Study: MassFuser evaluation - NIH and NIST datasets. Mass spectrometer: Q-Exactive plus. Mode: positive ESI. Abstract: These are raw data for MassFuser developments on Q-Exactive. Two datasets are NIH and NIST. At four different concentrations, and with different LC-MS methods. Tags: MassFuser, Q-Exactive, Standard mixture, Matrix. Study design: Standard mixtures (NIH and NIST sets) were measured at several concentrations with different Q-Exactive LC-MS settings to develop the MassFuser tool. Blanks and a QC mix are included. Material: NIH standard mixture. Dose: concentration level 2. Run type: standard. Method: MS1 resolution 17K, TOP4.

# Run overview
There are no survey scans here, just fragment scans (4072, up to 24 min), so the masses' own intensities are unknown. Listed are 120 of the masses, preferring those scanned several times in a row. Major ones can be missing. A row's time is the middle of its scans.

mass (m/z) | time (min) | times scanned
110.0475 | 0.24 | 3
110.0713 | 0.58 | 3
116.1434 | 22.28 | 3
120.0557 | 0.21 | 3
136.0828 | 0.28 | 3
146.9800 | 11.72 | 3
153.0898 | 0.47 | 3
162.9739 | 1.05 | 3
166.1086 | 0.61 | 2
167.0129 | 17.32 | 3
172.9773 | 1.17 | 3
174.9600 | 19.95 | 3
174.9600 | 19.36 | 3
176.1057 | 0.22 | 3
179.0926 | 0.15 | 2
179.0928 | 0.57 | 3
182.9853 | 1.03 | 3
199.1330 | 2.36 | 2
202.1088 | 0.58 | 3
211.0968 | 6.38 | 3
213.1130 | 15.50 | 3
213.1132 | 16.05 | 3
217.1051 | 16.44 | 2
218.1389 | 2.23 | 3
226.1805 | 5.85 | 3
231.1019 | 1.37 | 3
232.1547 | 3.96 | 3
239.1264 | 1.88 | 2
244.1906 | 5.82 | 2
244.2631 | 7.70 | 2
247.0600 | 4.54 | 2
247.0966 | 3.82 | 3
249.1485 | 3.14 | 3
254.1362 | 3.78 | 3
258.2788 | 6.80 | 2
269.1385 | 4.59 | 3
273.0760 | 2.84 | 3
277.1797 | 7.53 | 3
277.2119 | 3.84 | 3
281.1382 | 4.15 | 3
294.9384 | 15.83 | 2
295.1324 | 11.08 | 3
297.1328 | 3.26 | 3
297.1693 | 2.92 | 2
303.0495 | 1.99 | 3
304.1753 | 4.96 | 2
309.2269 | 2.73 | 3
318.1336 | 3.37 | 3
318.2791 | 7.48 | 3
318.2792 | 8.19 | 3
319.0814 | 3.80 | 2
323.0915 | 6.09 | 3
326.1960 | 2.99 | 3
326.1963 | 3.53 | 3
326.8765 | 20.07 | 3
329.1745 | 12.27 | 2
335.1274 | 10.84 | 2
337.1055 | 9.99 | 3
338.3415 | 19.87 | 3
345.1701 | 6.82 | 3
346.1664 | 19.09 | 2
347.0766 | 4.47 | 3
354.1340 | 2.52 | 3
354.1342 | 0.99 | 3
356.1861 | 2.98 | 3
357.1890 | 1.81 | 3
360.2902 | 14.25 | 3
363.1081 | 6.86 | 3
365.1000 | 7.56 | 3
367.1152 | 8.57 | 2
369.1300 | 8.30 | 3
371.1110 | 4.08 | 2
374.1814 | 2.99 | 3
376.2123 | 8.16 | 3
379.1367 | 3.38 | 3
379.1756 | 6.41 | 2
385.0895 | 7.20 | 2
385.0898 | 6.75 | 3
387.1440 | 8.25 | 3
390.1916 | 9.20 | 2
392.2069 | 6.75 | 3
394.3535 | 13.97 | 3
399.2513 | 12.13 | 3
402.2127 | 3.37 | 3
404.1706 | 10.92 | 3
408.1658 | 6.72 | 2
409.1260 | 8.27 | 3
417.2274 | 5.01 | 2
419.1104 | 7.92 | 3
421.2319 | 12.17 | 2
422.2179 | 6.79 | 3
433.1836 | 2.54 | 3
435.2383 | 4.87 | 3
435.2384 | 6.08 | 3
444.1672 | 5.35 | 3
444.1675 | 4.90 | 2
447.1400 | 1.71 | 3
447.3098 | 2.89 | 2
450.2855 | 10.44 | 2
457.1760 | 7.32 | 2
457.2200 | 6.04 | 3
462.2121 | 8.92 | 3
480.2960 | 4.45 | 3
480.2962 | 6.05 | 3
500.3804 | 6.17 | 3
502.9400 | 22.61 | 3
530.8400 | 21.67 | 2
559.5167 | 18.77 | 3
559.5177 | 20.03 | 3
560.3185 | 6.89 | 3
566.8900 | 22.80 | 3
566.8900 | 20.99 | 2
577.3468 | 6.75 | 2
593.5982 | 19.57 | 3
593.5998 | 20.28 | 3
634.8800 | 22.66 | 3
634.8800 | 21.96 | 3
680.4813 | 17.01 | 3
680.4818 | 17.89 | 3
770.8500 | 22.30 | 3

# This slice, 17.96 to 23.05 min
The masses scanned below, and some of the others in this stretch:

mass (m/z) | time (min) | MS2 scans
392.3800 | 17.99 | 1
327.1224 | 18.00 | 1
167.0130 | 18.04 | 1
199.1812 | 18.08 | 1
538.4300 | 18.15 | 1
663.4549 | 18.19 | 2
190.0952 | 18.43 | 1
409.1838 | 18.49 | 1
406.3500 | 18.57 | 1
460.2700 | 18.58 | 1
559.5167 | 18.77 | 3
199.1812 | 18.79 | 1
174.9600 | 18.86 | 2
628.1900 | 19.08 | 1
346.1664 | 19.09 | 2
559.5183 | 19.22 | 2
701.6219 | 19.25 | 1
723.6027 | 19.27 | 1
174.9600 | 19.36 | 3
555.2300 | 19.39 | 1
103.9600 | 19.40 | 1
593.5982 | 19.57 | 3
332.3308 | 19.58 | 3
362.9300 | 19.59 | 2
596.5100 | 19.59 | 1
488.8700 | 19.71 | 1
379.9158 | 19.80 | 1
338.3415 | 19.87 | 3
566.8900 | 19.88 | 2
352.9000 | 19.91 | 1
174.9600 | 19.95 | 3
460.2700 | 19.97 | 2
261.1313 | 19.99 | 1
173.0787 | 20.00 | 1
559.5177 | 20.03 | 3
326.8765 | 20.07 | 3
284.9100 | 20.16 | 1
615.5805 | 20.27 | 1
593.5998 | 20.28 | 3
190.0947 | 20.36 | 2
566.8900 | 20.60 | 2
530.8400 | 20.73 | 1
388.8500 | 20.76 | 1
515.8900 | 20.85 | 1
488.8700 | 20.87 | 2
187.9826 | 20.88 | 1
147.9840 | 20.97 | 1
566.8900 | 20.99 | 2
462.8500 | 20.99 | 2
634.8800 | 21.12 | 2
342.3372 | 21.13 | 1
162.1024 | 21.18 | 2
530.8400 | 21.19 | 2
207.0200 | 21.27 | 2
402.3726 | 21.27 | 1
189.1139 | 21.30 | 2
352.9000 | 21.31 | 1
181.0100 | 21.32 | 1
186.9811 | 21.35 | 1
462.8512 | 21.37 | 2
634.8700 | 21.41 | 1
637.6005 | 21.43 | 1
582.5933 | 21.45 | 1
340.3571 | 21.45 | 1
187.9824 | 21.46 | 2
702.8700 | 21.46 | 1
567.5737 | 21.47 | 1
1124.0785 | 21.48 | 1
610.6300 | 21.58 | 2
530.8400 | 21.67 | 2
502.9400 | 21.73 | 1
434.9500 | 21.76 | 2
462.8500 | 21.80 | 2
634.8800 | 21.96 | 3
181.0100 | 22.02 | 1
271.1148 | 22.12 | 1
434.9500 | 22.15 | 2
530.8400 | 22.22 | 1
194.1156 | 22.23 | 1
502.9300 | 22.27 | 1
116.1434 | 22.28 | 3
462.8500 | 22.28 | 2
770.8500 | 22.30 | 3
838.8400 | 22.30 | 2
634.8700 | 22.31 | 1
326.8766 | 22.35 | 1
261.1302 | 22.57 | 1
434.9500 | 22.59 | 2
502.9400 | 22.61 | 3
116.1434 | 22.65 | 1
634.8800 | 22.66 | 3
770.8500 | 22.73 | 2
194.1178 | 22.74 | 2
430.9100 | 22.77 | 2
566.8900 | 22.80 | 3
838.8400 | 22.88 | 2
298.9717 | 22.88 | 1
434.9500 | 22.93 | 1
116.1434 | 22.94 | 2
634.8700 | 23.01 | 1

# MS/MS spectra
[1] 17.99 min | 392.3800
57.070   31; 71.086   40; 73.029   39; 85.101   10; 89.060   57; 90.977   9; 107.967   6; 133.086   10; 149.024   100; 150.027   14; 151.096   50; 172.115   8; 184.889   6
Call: By mass alone: 133.086 C6H13O3+, 89.060 C4H9O2+, 85.101 C6H13+, 73.029 C3H5O2+, 71.086 C5H11+, 57.070 C4H9+. Possible markers: 89.060 (polyethylene glycol unit).

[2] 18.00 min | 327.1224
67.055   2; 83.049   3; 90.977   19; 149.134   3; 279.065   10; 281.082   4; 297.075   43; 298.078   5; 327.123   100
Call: Likely formula C19H18O5 ([M+H]+, ion C19H19O5+). A better scan would help confirm this.
Peak formulas, by exact mass:
83.049 C5H7O+
279.065 C17H11O4+
281.082 C17H13O4+
297.075 C17H13O5+
327.123 C19H19O5+ precursor

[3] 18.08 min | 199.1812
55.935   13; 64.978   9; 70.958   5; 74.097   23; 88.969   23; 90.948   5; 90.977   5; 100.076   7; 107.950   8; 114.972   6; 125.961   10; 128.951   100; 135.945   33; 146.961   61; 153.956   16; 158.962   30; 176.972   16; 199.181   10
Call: Reads as inorganic or metal-containing ion.

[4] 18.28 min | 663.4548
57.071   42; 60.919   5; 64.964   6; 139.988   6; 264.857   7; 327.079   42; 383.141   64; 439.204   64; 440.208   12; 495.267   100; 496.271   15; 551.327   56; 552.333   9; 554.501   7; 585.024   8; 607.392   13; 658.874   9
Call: [M+H]+ of C42H63O4P, probably Tris(2,4-di-tert-butylphenyl)phosphate, CC(C)(C)c1ccc(OP(=O)(Oc2ccc(C(C)(C)C)cc2C(C)(C)C)Oc2ccc(C(C)(C)C)cc2C(C)(C)C)c(C(C)(C)C)c1. Class: Organic phosphoric acids and derivatives.
Peak formulas, by exact mass:
57.071 C4H9+ (piece *C(C)(C)C)
383.141 C22H24O4P+
439.204 C26H32O4P+
495.267 C30H40O4P+
551.327 C34H48O4P+
607.392 C38H56O4P+
Candidates for C42H63O4P [M+H]+, with the chance of each:
Tris(2,4-di-tert-butylphenyl)phosphate, CC(C)(C)c1ccc(OP(=O)(Oc2ccc(C(C)(C)C)cc2C(C)(C)C)Oc2ccc(C(C)(C)C)cc2C(C)(C)C)c(C(C)(C)C)c1: 80%
none of these: 20%

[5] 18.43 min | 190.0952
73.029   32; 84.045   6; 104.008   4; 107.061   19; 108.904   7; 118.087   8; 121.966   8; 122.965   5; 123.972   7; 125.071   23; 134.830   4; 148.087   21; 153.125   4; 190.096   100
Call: By mass alone: 125.071 C6H9N2O+, 118.087 C5H12NO2+, 107.061 C6H7N2+, 84.045 C4H6NO+. Possible markers: 84.045 (glutamate or glutamine fragment).

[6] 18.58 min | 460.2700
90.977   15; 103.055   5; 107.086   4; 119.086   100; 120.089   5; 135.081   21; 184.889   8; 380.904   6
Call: Tentative formulas, best first: C26H38NO6+ 0.42. By mass alone: 119.086 C9H11+, 103.055 C8H7+.

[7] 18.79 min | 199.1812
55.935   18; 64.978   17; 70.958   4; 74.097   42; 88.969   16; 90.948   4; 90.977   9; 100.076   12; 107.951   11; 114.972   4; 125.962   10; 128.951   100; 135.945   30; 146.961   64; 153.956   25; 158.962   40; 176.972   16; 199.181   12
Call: Reads as inorganic or metal-containing ion.

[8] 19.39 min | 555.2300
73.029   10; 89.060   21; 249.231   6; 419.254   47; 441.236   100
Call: Tentative formulas, best first: C24H35N4O11+ 0.09. By mass alone: 89.060 C4H9O2+, 73.029 C3H5O2+. Possible markers: 89.060 (polyethylene glycol unit).

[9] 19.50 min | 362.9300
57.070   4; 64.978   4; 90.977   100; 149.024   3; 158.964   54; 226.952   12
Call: Reads as salt cluster ion.

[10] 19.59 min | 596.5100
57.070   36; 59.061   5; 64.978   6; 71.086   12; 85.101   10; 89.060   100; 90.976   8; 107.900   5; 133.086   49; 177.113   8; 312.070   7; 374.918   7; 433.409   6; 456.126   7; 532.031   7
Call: Likely formula C32H66O8 ([M+NH4]+, ion C32H70NO8+). Class: Organooxygen compounds.
Peak formulas, by exact mass:
57.070 C4H9+
71.086 C5H11+
85.101 C6H13+
Candidates for C32H66O8 [M+NH4]+, with the chance of each:
CCCCCCCCCCCCCCCCCCOCCOCCOCCOCCOCCOCCOCCO: 49%
none of these: 51%

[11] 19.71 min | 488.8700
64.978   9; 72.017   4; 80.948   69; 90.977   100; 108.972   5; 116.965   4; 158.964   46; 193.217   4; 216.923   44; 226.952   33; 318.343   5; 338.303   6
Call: Reads as inorganic or metal-containing ion.

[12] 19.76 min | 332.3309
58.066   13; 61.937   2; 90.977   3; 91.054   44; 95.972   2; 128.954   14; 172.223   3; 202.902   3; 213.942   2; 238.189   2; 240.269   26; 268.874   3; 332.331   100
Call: [M]+ of C23H42N; a weak lead is Benzyl-dimethyl-tetradecylammonium, CCCCCCCCCCCCCC[N+](C)(C)Cc1ccccc1 or something close to it. Class: Benzene and substituted derivatives. A better scan would help confirm this.
Peak formulas, by exact mass:
58.066 C3H8N+
91.054 C7H7+
240.269 C16H34N+
332.331 C23H42N+ precursor
Candidates for C23H42N [M]+, with the chance of each:
Benzyl-dimethyl-tetradecylammonium, CCCCCCCCCCCCCC[N+](C)(C)Cc1ccccc1: 39%
none of these: 61%

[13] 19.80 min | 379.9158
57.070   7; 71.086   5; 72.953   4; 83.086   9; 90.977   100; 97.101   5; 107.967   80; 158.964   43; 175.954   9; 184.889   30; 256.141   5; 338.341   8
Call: Reads as inorganic or metal-containing ion.

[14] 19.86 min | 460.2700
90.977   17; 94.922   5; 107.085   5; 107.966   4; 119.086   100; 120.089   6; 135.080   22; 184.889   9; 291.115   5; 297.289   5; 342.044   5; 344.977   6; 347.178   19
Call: By mass alone: 119.086 C9H11+, 107.085 C8H11+.

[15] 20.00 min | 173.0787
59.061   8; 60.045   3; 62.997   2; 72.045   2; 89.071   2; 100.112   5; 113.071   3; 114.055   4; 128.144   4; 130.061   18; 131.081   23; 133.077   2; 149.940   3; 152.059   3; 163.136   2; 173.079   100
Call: By mass alone: 131.081 C5H11N2O2+, 114.055 C5H8NO2+, 113.071 C5H9N2O+.

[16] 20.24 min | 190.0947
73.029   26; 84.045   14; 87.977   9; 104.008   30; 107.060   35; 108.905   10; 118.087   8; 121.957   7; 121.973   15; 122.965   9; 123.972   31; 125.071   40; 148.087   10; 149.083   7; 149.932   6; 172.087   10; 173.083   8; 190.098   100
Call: By mass alone: 118.087 C5H12NO2+, 107.060 C6H7N2+, 84.045 C4H6NO+. Possible markers: 84.045 (glutamate or glutamine fragment).

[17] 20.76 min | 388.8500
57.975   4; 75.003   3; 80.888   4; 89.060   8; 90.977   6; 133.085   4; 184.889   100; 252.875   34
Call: Reads as inorganic or metal-containing ion.

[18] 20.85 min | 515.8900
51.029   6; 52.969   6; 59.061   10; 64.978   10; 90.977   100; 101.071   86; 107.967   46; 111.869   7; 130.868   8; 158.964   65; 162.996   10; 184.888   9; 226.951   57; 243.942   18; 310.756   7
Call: Reads as inorganic or metal-containing ion.

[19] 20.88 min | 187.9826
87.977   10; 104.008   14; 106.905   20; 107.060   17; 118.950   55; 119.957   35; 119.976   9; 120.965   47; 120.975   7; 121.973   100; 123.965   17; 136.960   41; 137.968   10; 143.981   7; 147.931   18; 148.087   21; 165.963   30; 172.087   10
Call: Reads as inorganic or metal-containing ion.

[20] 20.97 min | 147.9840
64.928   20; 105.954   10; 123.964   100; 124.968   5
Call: Reads as inorganic or metal-containing ion.

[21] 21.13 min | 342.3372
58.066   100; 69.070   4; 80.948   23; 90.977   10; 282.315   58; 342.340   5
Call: Likely formula C21H43NO2 ([M+H]+, ion C21H44NO2+).
Peak formulas, by exact mass:
58.066 C3H8N+
282.315 C19H40N+
342.340 C21H44NO2+ precursor

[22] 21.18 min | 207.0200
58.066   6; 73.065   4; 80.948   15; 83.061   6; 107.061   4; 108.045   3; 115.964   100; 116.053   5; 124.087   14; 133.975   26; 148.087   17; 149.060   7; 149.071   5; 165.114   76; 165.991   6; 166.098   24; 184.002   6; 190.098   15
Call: No annotation.

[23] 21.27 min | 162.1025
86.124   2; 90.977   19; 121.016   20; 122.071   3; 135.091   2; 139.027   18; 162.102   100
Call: Losses from the precursor: HCN to 135.091. By mass alone: 135.091 C8H11N2+, 122.071 C6H8N3+.

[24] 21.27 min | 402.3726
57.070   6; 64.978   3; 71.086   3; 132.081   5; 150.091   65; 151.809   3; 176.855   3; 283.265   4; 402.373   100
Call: Best ion formula, uncertain: C27H48NO+.
Peak formulas, by exact mass:
57.070 C4H9+
71.086 C5H11+
132.081 C9H10N+
150.091 C9H12NO+
402.373 C27H48NO+ precursor

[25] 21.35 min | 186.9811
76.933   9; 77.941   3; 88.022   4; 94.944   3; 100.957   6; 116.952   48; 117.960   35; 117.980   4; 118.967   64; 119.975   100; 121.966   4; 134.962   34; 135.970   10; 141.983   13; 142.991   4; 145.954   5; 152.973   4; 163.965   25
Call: Reads as inorganic or metal-containing ion.

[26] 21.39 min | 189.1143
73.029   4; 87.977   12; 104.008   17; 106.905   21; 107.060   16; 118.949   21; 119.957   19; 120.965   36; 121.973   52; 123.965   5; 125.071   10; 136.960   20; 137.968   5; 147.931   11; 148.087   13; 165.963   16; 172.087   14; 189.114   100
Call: Reads as inorganic or metal-containing ion. A better scan would help confirm this.

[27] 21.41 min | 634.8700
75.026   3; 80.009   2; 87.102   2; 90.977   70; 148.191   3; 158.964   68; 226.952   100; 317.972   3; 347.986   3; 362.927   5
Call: Reads as inorganic or metal-containing ion.

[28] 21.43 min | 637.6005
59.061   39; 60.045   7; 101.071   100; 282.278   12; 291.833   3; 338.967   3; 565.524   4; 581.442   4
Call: Tentative formulas, best first: C43H77N2O+ 0.24. By mass alone: 101.071 C4H9N2O+, 60.045 C2H6NO+, 59.061 C2H7N2+.

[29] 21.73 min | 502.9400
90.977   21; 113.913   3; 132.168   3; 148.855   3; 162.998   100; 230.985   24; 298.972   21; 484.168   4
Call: Reads as inorganic or metal-containing ion.

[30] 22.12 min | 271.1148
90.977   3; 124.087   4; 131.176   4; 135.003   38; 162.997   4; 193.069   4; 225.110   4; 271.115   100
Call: Losses from the precursor: CH2O2 to 225.110, C6H6 to 193.069.

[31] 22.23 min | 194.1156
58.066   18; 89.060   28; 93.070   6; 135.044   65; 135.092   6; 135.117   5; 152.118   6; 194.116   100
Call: Likely formula C11H15NO2 ([M+H]+, ion C11H16NO2+).
Peak formulas, by exact mass:
58.066 C3H8N+
93.070 C7H9+
135.044 C8H7O2+
135.117 C10H15+
194.116 C11H16NO2+ precursor
Candidates for C11H15NO2 [M+H]+, with the chance of each:
Butyl 4-aminobenzoate, CCCCOC(=O)c1ccc(N)cc1: 25%
none of these: 75%

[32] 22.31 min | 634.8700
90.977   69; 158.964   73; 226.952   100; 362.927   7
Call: Reads as inorganic or metal-containing ion.

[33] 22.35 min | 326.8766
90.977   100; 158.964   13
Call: Reads as inorganic or metal-containing ion.

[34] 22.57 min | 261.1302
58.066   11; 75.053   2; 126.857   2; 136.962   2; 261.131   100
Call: Best ion formula, uncertain: C10H22NaO6+. This ion alone may not settle the call.

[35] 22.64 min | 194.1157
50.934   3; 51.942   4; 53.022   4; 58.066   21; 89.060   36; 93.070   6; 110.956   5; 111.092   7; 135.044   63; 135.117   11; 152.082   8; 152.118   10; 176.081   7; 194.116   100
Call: By mass alone: 152.082 C7H10N3O+, 135.117 C10H15+, 89.060 C4H9O2+, 58.066 C3H8N+. Possible markers: 89.060 (polyethylene glycol unit).

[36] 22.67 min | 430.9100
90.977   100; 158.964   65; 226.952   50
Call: Reads as salt cluster ion.

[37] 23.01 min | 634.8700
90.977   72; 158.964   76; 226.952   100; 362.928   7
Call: Reads as inorganic or metal-containing ion.

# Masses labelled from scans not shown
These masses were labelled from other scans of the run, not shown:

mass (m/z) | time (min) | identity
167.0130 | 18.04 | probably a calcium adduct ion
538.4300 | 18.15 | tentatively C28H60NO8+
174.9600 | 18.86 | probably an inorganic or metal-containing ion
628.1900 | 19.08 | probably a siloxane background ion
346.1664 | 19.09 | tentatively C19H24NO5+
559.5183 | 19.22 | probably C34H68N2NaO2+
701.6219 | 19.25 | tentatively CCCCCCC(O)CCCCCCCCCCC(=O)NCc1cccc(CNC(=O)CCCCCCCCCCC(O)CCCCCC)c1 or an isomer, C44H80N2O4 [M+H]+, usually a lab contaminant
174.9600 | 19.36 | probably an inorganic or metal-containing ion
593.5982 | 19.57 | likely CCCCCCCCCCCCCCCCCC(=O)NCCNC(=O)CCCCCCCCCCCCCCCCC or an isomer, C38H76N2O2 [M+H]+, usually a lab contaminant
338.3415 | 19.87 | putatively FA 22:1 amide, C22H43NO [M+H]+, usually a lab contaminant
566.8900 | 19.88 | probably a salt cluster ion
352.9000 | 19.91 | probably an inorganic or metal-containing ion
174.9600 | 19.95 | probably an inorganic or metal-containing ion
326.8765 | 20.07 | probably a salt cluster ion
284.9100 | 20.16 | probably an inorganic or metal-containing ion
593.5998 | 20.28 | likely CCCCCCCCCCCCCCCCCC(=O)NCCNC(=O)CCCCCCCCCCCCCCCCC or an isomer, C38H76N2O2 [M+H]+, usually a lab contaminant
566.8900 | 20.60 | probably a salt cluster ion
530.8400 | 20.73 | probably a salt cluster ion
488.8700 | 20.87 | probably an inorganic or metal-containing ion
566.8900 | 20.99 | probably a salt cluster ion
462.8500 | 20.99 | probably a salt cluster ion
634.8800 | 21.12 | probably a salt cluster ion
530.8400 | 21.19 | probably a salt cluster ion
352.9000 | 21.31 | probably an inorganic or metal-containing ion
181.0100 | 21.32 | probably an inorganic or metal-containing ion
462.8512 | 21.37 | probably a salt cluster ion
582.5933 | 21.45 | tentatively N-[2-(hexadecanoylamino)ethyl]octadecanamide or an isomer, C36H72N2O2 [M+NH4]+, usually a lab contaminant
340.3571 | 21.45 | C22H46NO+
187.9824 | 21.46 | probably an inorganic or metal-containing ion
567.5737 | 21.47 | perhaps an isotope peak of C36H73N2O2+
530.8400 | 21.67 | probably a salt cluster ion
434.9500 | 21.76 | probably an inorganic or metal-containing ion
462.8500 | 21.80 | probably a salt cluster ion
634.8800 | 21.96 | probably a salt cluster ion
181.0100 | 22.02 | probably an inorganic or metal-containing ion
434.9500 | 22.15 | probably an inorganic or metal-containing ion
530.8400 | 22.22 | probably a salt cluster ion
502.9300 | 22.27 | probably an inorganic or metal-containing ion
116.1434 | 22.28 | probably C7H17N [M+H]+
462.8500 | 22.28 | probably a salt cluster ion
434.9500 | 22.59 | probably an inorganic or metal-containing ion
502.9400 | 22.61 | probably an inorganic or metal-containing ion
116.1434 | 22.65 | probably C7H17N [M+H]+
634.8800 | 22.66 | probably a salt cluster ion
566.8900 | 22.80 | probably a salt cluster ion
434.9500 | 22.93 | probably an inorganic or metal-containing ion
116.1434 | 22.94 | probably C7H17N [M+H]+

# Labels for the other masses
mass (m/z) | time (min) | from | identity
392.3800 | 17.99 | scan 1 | unlabelled
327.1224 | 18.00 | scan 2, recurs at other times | probably C19H18O5 [M+H]+ (perhaps background, or a peak's tail)
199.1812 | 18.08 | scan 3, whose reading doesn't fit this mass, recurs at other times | unlabelled (perhaps background, or a peak's tail)
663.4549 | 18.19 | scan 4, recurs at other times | likely Tris(2,4-di-tert-butylphenyl)phosphate, C42H63O4P [M+H]+, usually a lab contaminant (perhaps background, or a peak's tail)
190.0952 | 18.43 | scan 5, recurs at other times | unlabelled (perhaps background, or a peak's tail)
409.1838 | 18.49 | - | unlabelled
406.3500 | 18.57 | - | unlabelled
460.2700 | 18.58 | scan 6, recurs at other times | unlabelled (perhaps background, or a peak's tail)
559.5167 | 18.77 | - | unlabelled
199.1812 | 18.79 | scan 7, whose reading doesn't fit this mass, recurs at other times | unlabelled (perhaps background, or a peak's tail)
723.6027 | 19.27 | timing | probably [M+Na]+ of the molecule that gives 701.6219 (C44H80N2O4), usually a lab contaminant
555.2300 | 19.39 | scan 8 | unlabelled
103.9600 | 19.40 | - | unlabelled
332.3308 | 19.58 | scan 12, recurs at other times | tentatively Benzyl-dimethyl-tetradecylammonium or an isomer, C23H42N [M]+, usually a lab contaminant (perhaps background, or a peak's tail)
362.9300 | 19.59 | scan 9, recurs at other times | probably a salt cluster ion (perhaps background, or a peak's tail)
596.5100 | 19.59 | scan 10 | probably C32H66O8 [M+NH4]+
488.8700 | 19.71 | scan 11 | probably an inorganic or metal-containing ion
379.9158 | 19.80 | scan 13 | probably an inorganic or metal-containing ion
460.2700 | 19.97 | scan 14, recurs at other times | unlabelled (perhaps background, or a peak's tail)
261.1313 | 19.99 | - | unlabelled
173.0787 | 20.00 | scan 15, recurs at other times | unlabelled (perhaps background, or a peak's tail)
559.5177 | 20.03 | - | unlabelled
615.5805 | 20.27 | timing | probably [M+Na]+ of the molecule that gives 593.5998 (C38H76N2O2), usually a lab contaminant
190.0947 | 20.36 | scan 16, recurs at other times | unlabelled (perhaps background, or a peak's tail)
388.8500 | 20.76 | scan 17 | probably an inorganic or metal-containing ion
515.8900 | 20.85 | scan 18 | probably an inorganic or metal-containing ion
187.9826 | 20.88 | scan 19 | probably an inorganic or metal-containing ion
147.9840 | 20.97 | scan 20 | probably an inorganic or metal-containing ion
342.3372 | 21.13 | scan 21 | probably C21H43NO2 [M+H]+
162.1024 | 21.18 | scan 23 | unlabelled
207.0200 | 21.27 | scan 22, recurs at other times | unlabelled (perhaps background, or a peak's tail)
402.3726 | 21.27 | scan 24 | tentatively C27H48NO+
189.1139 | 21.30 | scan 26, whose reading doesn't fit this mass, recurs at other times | unlabelled (perhaps background, or a peak's tail)
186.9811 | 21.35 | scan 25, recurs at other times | probably an inorganic or metal-containing ion (perhaps background, or a peak's tail)
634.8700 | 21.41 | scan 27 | probably an inorganic or metal-containing ion
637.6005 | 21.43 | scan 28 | unlabelled
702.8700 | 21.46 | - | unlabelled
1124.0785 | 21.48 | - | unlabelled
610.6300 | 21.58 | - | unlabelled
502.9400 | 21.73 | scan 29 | probably an inorganic or metal-containing ion
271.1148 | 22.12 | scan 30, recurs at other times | unlabelled (perhaps background, or a peak's tail)
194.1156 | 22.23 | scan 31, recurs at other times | probably C11H15NO2 [M+H]+ (perhaps background, or a peak's tail)
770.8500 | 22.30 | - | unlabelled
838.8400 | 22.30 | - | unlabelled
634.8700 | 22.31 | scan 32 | probably an inorganic or metal-containing ion
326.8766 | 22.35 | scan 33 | probably an inorganic or metal-containing ion
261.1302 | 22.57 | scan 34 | tentatively C10H22NaO6+
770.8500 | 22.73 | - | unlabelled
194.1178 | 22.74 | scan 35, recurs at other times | unlabelled (perhaps background, or a peak's tail)
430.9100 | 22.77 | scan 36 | probably a salt cluster ion
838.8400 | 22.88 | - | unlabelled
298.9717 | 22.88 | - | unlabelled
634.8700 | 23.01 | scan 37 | probably an inorganic or metal-containing ion

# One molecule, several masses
- At 19.25 min, 2 masses probably come from one molecule, tentatively CCCCCCC(O)CCCCCCCCCCC(=O)NCc1cccc(CNC(=O)CCCCCCCCCCC(O)CCCCCC)c1 or an isomer (C44H80N2O4), usually a lab contaminant: 701.6219 [M+H]+ and 723.6027 [M+Na]+.
- At 20.28 min, 2 masses probably come from one molecule, likely CCCCCCCCCCCCCCCCCC(=O)NCCNC(=O)CCCCCCCCCCCCCCCCC or an isomer (C38H76N2O2), usually a lab contaminant: 593.5998 [M+H]+ and 615.5805 [M+Na]+.